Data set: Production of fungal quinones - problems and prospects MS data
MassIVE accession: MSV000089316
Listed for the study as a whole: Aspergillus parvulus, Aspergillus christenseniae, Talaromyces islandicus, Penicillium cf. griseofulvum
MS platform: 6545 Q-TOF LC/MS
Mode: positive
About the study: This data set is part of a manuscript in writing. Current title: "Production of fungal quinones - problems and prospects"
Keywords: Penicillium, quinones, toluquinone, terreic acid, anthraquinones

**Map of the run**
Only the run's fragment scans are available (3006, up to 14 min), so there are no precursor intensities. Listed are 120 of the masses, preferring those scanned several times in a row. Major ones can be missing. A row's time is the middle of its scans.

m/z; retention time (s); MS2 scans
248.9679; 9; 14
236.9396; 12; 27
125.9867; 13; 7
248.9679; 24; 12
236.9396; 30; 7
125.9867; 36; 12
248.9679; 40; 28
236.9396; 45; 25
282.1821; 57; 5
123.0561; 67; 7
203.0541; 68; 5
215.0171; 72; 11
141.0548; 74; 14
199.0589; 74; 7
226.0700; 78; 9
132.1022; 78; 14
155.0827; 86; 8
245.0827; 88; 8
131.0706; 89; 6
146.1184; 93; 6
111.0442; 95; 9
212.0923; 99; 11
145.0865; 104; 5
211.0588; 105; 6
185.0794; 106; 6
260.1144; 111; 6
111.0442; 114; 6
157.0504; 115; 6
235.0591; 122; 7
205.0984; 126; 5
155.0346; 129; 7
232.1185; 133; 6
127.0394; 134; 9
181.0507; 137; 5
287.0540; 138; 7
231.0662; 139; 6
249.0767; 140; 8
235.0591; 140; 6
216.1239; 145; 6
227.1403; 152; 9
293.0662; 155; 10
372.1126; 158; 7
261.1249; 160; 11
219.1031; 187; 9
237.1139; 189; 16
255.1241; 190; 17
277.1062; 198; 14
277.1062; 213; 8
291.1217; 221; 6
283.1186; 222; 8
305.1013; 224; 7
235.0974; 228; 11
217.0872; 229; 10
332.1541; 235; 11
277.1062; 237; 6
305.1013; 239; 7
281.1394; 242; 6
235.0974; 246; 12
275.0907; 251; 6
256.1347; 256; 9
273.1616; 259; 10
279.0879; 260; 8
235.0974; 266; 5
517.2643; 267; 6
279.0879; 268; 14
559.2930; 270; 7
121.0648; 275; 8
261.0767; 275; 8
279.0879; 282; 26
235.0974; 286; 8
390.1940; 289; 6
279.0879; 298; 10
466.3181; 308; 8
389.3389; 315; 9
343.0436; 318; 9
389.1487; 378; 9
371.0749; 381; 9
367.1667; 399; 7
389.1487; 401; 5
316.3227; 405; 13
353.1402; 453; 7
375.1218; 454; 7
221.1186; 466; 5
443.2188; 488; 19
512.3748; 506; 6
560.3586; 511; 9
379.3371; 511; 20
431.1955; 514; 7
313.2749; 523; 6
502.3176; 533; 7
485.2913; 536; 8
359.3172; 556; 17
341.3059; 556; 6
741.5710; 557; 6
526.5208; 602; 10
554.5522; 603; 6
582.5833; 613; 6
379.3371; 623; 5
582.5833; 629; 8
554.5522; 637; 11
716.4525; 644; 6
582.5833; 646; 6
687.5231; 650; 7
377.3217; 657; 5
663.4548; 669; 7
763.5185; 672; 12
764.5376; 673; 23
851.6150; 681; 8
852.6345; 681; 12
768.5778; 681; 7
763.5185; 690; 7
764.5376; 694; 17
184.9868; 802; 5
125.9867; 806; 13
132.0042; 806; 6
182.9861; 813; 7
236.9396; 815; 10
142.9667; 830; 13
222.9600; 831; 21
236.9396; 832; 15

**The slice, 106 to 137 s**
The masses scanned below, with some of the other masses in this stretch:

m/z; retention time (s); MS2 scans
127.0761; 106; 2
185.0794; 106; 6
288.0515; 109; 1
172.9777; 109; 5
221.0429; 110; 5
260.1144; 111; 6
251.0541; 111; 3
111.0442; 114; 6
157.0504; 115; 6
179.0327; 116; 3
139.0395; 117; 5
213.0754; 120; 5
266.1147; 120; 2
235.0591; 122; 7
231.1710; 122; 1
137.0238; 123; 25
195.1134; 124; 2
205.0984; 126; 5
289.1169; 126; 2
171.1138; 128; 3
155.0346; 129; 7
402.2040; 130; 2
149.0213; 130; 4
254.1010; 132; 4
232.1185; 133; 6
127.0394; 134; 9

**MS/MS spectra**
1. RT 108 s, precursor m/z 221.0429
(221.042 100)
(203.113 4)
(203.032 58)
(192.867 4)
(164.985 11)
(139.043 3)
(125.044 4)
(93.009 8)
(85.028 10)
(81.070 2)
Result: Mass differences fit H2O to 203.032. Ranked ion formulas (unconfirmed): C6H14KO6+, score 0.66; C9H10NaO5+, score 0.11. Top candidate: [M+K]+ of C6H14O6. Under C6H14KO6+: assigned product ions: 203.032 C6H12KO5+, 125.044 C3H9O5+, 93.009 C4H6K+, 85.028 C4H5O2+.

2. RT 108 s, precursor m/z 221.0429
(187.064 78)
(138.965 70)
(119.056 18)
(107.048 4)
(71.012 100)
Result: Tentative composition C9H10NaO5+.

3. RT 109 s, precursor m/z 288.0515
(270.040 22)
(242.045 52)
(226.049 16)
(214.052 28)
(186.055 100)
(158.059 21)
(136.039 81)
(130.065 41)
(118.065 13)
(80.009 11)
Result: C14H10NO6+; most likely C14H9NO6 as [M+H]+. No structure assigned. (p = 0.96).
Annotated peaks:
  270.040 C14H8NO5+
  242.045 C13H8NO4+
  226.049 C13H8NO3+
  186.055 C11H8NO2+
  158.059 C10H8NO+
  136.039 C7H6NO2+
Ranked candidates for C14H9NO6 [M+H]+:
  Cc1cc2oc3cc(O)c(O)c(C(=O)O)c3c(=O)c2cn1 (46%)
  none of these (54%)

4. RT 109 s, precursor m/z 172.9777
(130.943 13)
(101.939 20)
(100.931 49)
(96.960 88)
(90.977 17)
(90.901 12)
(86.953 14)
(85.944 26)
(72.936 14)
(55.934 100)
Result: Likely inorganic or metal-containing ion. (p = 0.80)

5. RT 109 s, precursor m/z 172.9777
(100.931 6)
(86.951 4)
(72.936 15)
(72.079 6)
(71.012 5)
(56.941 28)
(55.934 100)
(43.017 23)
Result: Likely inorganic or metal-containing ion. (p = 0.80)

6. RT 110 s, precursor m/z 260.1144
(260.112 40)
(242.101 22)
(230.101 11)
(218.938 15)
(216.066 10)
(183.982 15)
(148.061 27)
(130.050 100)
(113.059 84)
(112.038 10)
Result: C11H18NO6+; most likely C11H17NO6 as [M+H]+. No structure assigned. (p = 0.78).
Annotated peaks:
  260.112 C11H18NO6+ (precursor)
  242.101 C11H16NO5+
  230.101 C10H16NO5+
  148.061 C5H10NO4+
  130.050 C5H8NO3+
  113.059 C6H9O2+
  112.038 C5H6NO2+

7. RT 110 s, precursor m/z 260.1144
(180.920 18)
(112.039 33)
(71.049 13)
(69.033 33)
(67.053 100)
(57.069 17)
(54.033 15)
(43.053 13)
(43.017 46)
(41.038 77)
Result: Tentative composition C11H18NO6+. (p = 0.66).
Annotated peaks:
  112.039 C5H6NO2+
  71.049 C4H7O+
  69.033 C4H5O+
  67.053 C5H7+
  57.069 C4H9+
  54.033 C3H4N+
  43.017 C2H3O+
  41.038 C3H5+

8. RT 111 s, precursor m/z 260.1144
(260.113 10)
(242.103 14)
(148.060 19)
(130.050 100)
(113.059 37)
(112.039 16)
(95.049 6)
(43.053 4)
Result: C11H18NO6+; most likely C11H17NO6 as [M+H]+. No structure assigned. (p = 0.81).
Annotated peaks:
  260.113 C11H18NO6+ (precursor)
  242.103 C11H16NO5+
  148.060 C5H10NO4+
  130.050 C5H8NO3+
  113.059 C6H9O2+
  112.039 C5H6NO2+
  95.049 C6H7O+

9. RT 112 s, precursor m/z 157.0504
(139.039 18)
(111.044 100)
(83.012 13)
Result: C7H9O4+; most likely C7H8O4 as [M+H]+. No structure assigned. (p = 0.99).
Annotated peaks:
  139.039 C7H7O3+
  111.044 C6H7O2+
  83.012 C4H3O2+
Ranked candidates for C7H8O4 [M+H]+:
  Deoxypatulinic acid, O=C(O)CC1=COCCC1=O (24%)
  4,7-dioxohept-5-enoic acid, O=CC=CC(=O)CCC(=O)O (7%)
  none of these (69%)

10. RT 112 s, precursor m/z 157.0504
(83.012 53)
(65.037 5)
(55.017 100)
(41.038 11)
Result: C7H9O4+; most likely C7H8O4 as [M+H]+. No structure assigned. (p = 0.89).
Annotated peaks:
  83.012 C4H3O2+
  55.017 C3H3O+
  41.038 C3H5+

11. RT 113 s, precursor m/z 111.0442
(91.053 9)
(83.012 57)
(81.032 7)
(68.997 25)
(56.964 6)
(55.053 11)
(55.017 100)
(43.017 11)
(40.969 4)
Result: Tentative composition C6H7O2+. (p = 0.50).
Annotated peaks:
  83.012 C4H3O2+
  81.032 C5H5O+
  68.997 C3HO2+
  55.053 C4H7+
  55.017 C3H3O+
  43.017 C2H3O+

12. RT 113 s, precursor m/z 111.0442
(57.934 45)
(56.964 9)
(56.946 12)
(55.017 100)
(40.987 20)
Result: C6H7O2+; most likely C6H6O2 as [M+H]+. No structure assigned. (p = 0.77).
Annotated peaks:
  55.017 C3H3O+
Ranked candidates for C6H6O2 [M+H]+:
  2-Acetylfuran, CC(=O)c1ccco1 (17%)
  none of these (83%)

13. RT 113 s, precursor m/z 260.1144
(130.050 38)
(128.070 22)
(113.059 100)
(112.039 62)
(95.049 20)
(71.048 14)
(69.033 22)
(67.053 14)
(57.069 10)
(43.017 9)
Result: Tentative composition C11H18NO6+. (p = 0.73).
Annotated peaks:
  130.050 C5H8NO3+
  128.070 C6H10NO2+
  113.059 C6H9O2+
  112.039 C5H6NO2+
  95.049 C6H7O+
  71.048 C4H7O+
  69.033 C4H5O+
  67.053 C5H7+
  57.069 C4H9+
  43.017 C2H3O+

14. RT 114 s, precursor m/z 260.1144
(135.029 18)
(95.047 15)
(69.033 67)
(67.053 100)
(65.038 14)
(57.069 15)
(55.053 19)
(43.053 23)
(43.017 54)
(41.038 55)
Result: Tentative composition C11H18NO6+. (p = 0.66).
Annotated peaks:
  135.029 C4H7O5+
  69.033 C4H5O+
  67.053 C5H7+
  65.038 C5H5+
  57.069 C4H9+
  55.053 C4H7+
  43.053 C3H7+
  43.017 C2H3O+
  41.038 C3H5+

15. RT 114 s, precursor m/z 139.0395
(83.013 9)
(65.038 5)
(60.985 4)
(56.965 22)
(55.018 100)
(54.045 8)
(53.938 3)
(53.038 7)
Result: Ion formula C7H7O3+; adduct and structure open. (p = 1.00).
Annotated peaks:
  83.013 C4H3O2+
  65.038 C5H5+
  55.018 C3H3O+
  53.038 C4H5+
Ranked candidates for C7H6O3 [M+H]+:
  C#CCOC(=O)C=CC=O (in silico) (12%)
  none of these (88%)

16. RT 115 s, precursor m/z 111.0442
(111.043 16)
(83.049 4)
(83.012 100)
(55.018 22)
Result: Tentative composition C6H7O2+. (p = 0.50).
Annotated peaks:
  111.043 C6H7O2+ (precursor)
  83.012 C4H3O2+
  55.018 C3H3O+

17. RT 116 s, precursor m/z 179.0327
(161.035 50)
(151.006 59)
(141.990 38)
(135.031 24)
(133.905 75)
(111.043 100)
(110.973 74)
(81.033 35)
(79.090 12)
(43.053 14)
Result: Comes out with scan 9, and together they fit one molecule, C7H8O4, as [M+H]+ there and [M+Na]+ here. That would make the ion C7H8NaO4+.

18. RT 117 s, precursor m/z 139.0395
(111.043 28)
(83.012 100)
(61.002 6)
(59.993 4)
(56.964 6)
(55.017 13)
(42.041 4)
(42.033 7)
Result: C7H7O3+; most likely C7H6O3 as [M+H]+. No structure assigned. A better scan would help confirm this. (p = 0.78).
Annotated peaks:
  111.043 C6H7O2+
  83.012 C4H3O2+
  55.017 C3H3O+

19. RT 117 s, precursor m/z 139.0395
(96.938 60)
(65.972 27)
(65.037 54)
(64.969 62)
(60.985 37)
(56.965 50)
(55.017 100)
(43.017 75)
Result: C7H7O3+; most likely C7H6O3 as [M+H]+. No structure assigned. Much of the strong signal is not assigned to this ion.

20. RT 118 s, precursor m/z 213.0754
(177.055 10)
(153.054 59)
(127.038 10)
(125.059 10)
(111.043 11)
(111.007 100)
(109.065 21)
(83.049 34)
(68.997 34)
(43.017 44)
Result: Tentative composition C10H13O5+. (p = 0.68).
Annotated peaks:
  177.055 C10H9O3+
  153.054 C8H9O3+
  127.038 C6H7O3+
  125.059 C7H9O2+
  111.043 C6H7O2+
  111.007 C5H3O3+
  109.065 C7H9O+
  83.049 C5H7O+
  68.997 C3HO2+
  43.017 C2H3O+

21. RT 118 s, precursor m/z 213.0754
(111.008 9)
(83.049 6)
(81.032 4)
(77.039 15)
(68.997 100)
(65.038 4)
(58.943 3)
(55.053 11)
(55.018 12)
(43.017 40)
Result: C10H13O5+; most likely C10H12O5 as [M+H]+. No structure assigned. A better scan would help confirm this. (p = 0.87).
Annotated peaks:
  111.008 C5H3O3+
  83.049 C5H7O+
  81.032 C5H5O+
  77.039 C6H5+
  68.997 C3HO2+
  65.038 C5H5+
  55.053 C4H7+
  55.018 C3H3O+
  43.017 C2H3O+

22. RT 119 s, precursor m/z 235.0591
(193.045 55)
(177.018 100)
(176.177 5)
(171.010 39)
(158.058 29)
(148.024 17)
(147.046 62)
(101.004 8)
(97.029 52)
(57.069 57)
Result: Appears at about the same time as scan 21, and the two masses fit one molecule, C10H12O5, as [M+H]+ there and [M+Na]+ here. That would make the ion C10H12NaO5+.

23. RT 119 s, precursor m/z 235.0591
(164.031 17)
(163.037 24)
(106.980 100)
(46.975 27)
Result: Comes out with scan 21, and together they fit one molecule, C10H12O5, as [M+H]+ there and [M+Na]+ here. So this ion is probably C10H12NaO5+.

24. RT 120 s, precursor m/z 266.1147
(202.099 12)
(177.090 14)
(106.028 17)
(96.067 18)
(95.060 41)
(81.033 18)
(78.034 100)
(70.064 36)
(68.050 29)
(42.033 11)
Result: C12H16N3O4+; most likely C12H15N3O4 as [M+H]+. No structure assigned. (p = 0.90).
Annotated peaks:
  177.090 C11H13O2+
  106.028 C6H4NO+
  95.060 C5H7N2+
  81.033 C5H5O+
  78.034 C5H4N+
  70.064 C4H8N+
  68.050 C4H6N+
  42.033 C2H4N+
Ranked candidates for C12H15N3O4 [M+H]+:
  CC#Cc1cn(C2CC(O)C(CO)O2)c(=O)nc1N (10%)
  none of these (90%)

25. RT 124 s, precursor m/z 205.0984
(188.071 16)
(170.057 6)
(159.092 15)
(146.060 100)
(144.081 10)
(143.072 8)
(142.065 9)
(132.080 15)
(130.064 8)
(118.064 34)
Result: Level 2: Tryptophan | C11H12N2O2 | [M+H]+ | c1ccc2c(CC(N)C(=O)O)c[nH]c2c1.
Annotated peaks:
  188.071 C11H10NO2+
  159.092 C10H11N2+ tryptophan immonium
  146.060 C9H8NO+
  144.081 C10H10N+
  142.065 C10H8N+
  132.080 C9H10N+
  130.064 C9H8N+ indolylmethyl (quinolinium)
  118.064 C8H8N+

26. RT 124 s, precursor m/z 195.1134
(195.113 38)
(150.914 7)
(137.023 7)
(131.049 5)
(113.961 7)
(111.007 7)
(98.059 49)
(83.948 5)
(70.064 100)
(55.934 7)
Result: [M+H]+ of C10H14N2O2; a weak lead is O=C1C2CCCN2C(=O)C2CCCN12 or something close to it. A better scan would help confirm this. (p = 0.62).
Annotated peaks:
  195.113 C10H15N2O2+ (precursor)
  131.049 C9H7O+
  98.059 C5H8NO+
  70.064 C4H8N+

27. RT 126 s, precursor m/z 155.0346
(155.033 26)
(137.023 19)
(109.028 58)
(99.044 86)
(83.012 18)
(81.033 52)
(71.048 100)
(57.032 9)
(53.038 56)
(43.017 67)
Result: C7H7O4+; most likely C7H6O4 as [M+H]+. No structure assigned. (p = 0.99).
Annotated peaks:
  155.033 C7H7O4+ (precursor)
  137.023 C7H5O3+
  109.028 C6H5O2+
  99.044 C5H7O2+
  83.012 C4H3O2+
  81.033 C5H5O+
  71.048 C4H7O+
  57.032 C3H5O+
  53.038 C4H5+
  43.017 C2H3O+
Ranked candidates for C7H6O4 [M+H]+:
  Terreic acid, CC1=C(O)C(=O)C2OC2C1=O (15%)
  patulin, O=C1C=C2C(=CCOC2O)O1 (8%)
  neopatulin, O=C1C=C2COC(O)C=C2O1 (4%)
  none of these (73%)

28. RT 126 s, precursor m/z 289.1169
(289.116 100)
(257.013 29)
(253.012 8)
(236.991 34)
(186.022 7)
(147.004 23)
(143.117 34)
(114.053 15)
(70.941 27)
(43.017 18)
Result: Ion formula C13H18N2NaO4+; adduct and structure open. This ion alone may not settle the call.

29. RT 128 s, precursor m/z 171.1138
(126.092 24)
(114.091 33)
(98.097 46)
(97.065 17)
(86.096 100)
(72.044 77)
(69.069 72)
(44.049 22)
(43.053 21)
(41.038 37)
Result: C8H15N2O2+; most likely C8H14N2O2 as [M+H]+. No structure assigned. (p = 0.97). Class: Carboxylic acids and derivatives.
Annotated peaks:
  126.092 C7H12NO+
  114.091 C6H12NO+
  98.097 C6H12N+
  97.065 C6H9O+
  86.096 C5H12N+
  72.044 C3H6NO+
  69.069 C5H9+
  44.049 C2H6N+
  43.053 C3H7+
  41.038 C3H5+
Ranked candidates for C8H14N2O2 [M+H]+:
  3-(2-methylpropyl)piperazine-2,5-dione, CC(C)CC1NC(=O)CNC1=O (23%)
  none of these (77%)

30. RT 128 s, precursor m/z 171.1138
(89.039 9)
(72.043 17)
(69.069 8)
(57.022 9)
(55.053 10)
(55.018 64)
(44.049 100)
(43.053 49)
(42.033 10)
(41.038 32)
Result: Ion formula C8H15N2O2+; adduct and structure open. (p = 0.96).
Annotated peaks:
  89.039 C7H5+
  72.043 C3H6NO+
  69.069 C5H9+
  55.053 C4H7+
  55.018 C3H3O+
  44.049 C2H6N+
  43.053 C3H7+
  42.033 C2H4N+
  41.038 C3H5+

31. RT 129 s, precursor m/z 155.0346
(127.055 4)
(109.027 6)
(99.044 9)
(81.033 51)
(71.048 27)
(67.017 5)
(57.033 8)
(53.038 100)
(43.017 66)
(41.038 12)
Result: C7H7O4+; most likely C7H6O4 as [M+H]+. No structure assigned. (p = 0.96).
Annotated peaks:
  109.027 C6H5O2+
  99.044 C5H7O2+
  81.033 C5H5O+
  71.048 C4H7O+
  67.017 C4H3O+
  57.033 C3H5O+
  53.038 C4H5+
  43.017 C2H3O+
  41.038 C3H5+
Ranked candidates for C7H6O4 [M+H]+:
  Terreic acid, CC1=C(O)C(=O)C2OC2C1=O (7%)
  patulin, O=C1C=C2C(=CCOC2O)O1 (5%)
  none of these (88%)

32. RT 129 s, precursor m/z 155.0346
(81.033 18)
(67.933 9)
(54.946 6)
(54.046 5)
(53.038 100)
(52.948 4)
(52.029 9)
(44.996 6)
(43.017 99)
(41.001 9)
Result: C7H7O4+; most likely C7H6O4 as [M+H]+. No structure assigned. (p = 0.95).
Annotated peaks:
  81.033 C5H5O+
  53.038 C4H5+
  43.017 C2H3O+
  41.001 C2HO+
Ranked candidates for C7H6O4 [M+H]+:
  3-methyl-4-oxopyran-2-carboxylic acid, Cc1c(C(=O)O)occc1=O (23%)
  Cc1occc(=O)c1C(=O)O (in silico) (9%)
  2-acetyl-3-hydroxypyran-4-one, CC(=O)c1occc(=O)c1O (5%)
  none of these (63%)

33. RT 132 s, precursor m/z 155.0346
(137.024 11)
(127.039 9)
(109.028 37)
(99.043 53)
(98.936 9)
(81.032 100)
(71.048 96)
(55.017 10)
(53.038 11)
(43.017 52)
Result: Level 3: C7H6O4 | [M+H]+ | patulin or isomer | O=C1C=C2C(=CCOC2O)O1.
Annotated peaks:
  127.039 C6H7O3+
  109.028 C6H5O2+
  99.043 C5H7O2+
  81.032 C5H5O+
  71.048 C4H7O+
  55.017 C3H3O+
  53.038 C4H5+

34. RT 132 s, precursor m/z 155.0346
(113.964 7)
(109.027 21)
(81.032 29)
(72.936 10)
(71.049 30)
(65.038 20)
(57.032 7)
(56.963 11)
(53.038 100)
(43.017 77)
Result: C7H7O4+; most likely C7H6O4 as [M+H]+. No structure assigned. (p = 0.95).
Annotated peaks:
  109.027 C6H5O2+
  81.032 C5H5O+
  71.049 C4H7O+
  65.038 C5H5+
  57.032 C3H5O+
  53.038 C4H5+
  43.017 C2H3O+
Ranked candidates for C7H6O4 [M+H]+:
  Terreic acid, CC1=C(O)C(=O)C2OC2C1=O (6%)
  patulin, O=C1C=C2C(=CCOC2O)O1 (5%)
  none of these (89%)

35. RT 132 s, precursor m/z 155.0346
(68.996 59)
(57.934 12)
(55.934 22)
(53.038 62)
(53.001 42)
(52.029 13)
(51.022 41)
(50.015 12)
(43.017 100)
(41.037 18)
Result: C7H7O4+; most likely C7H6O4 as [M+H]+. No structure assigned. (p = 0.98).
Annotated peaks:
  68.996 C3HO2+
  53.038 C4H5+
  53.001 C3HO+
  51.022 C4H3+
  50.015 C4H2+•
  43.017 C2H3O+
  41.037 C3H5+
Ranked candidates for C7H6O4 [M+H]+:
  6-methyl-4-oxopyran-2-carboxylic acid, Cc1cc(=O)cc(C(=O)O)o1 (7%)
  3,5-dihydroxybenzoic acid, O=C(O)c1cc(O)cc(O)c1 (4%)
  5-methyl-4-oxopyran-2-carboxylic acid, Cc1coc(C(=O)O)cc1=O (4%)
  none of these (85%)

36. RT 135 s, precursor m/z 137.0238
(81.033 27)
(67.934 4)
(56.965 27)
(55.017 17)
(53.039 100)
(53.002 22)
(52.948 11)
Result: Ion formula C7H5O3+; adduct and structure open. (p = 1.00).
Annotated peaks:
  81.033 C5H5O+
  55.017 C3H3O+
  53.039 C4H5+
  53.002 C3HO+

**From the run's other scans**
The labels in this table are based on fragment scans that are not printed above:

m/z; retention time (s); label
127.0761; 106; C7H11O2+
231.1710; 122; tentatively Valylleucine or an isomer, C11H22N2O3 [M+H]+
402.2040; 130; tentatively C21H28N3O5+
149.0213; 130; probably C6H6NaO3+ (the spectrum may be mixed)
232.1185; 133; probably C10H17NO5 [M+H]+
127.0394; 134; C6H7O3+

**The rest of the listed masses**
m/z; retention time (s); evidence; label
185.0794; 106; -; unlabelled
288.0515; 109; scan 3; probably C14H9NO6 [M+H]+
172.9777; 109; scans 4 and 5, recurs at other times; probably an inorganic or metal-containing ion (perhaps background, or a peak's tail)
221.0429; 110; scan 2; tentatively C9H10NaO5+
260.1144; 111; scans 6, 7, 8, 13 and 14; probably C11H17NO6 [M+H]+
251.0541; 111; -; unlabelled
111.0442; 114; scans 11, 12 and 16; probably C6H6O2 [M+H]+
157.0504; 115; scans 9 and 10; probably C7H8O4 [M+H]+
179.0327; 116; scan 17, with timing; probably [M+Na]+ of the molecule that gives 157.0504 (C7H8O4)
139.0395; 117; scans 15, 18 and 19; probably C7H6O3 [M+H]+
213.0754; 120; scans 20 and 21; probably C10H12O5 [M+H]+
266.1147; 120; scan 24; probably C12H15N3O4 [M+H]+
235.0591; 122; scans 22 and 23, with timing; probably [M+Na]+ of the molecule that gives 213.0754 (C10H12O5)
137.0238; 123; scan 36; C7H5O3+
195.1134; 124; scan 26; tentatively O=C1C2CCCN2C(=O)C2CCCN12 or an isomer, C10H14N2O2 [M+H]+
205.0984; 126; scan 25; putatively Tryptophan, C11H12N2O2 [M+H]+
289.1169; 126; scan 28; probably C13H18N2NaO4+
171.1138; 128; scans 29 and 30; probably C8H14N2O2 [M+H]+
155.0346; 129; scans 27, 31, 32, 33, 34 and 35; tentatively patulin or an isomer, C7H6O4 [M+H]+
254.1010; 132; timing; probably [M+Na]+ of the molecule that gives 232.1185 (C10H17NO5)

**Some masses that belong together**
- At 115 s, 2 masses probably come from one molecule, C7H8O4: 157.0504 [M+H]+ and 179.0327 [M+Na]+.
- At 120 s, 2 masses probably come from one molecule, C10H12O5: 213.0754 [M+H]+ and 235.0591 [M+Na]+.
- At 133 s, 2 masses probably come from one molecule, C10H17NO5: 232.1185 [M+H]+ and 254.1010 [M+Na]+.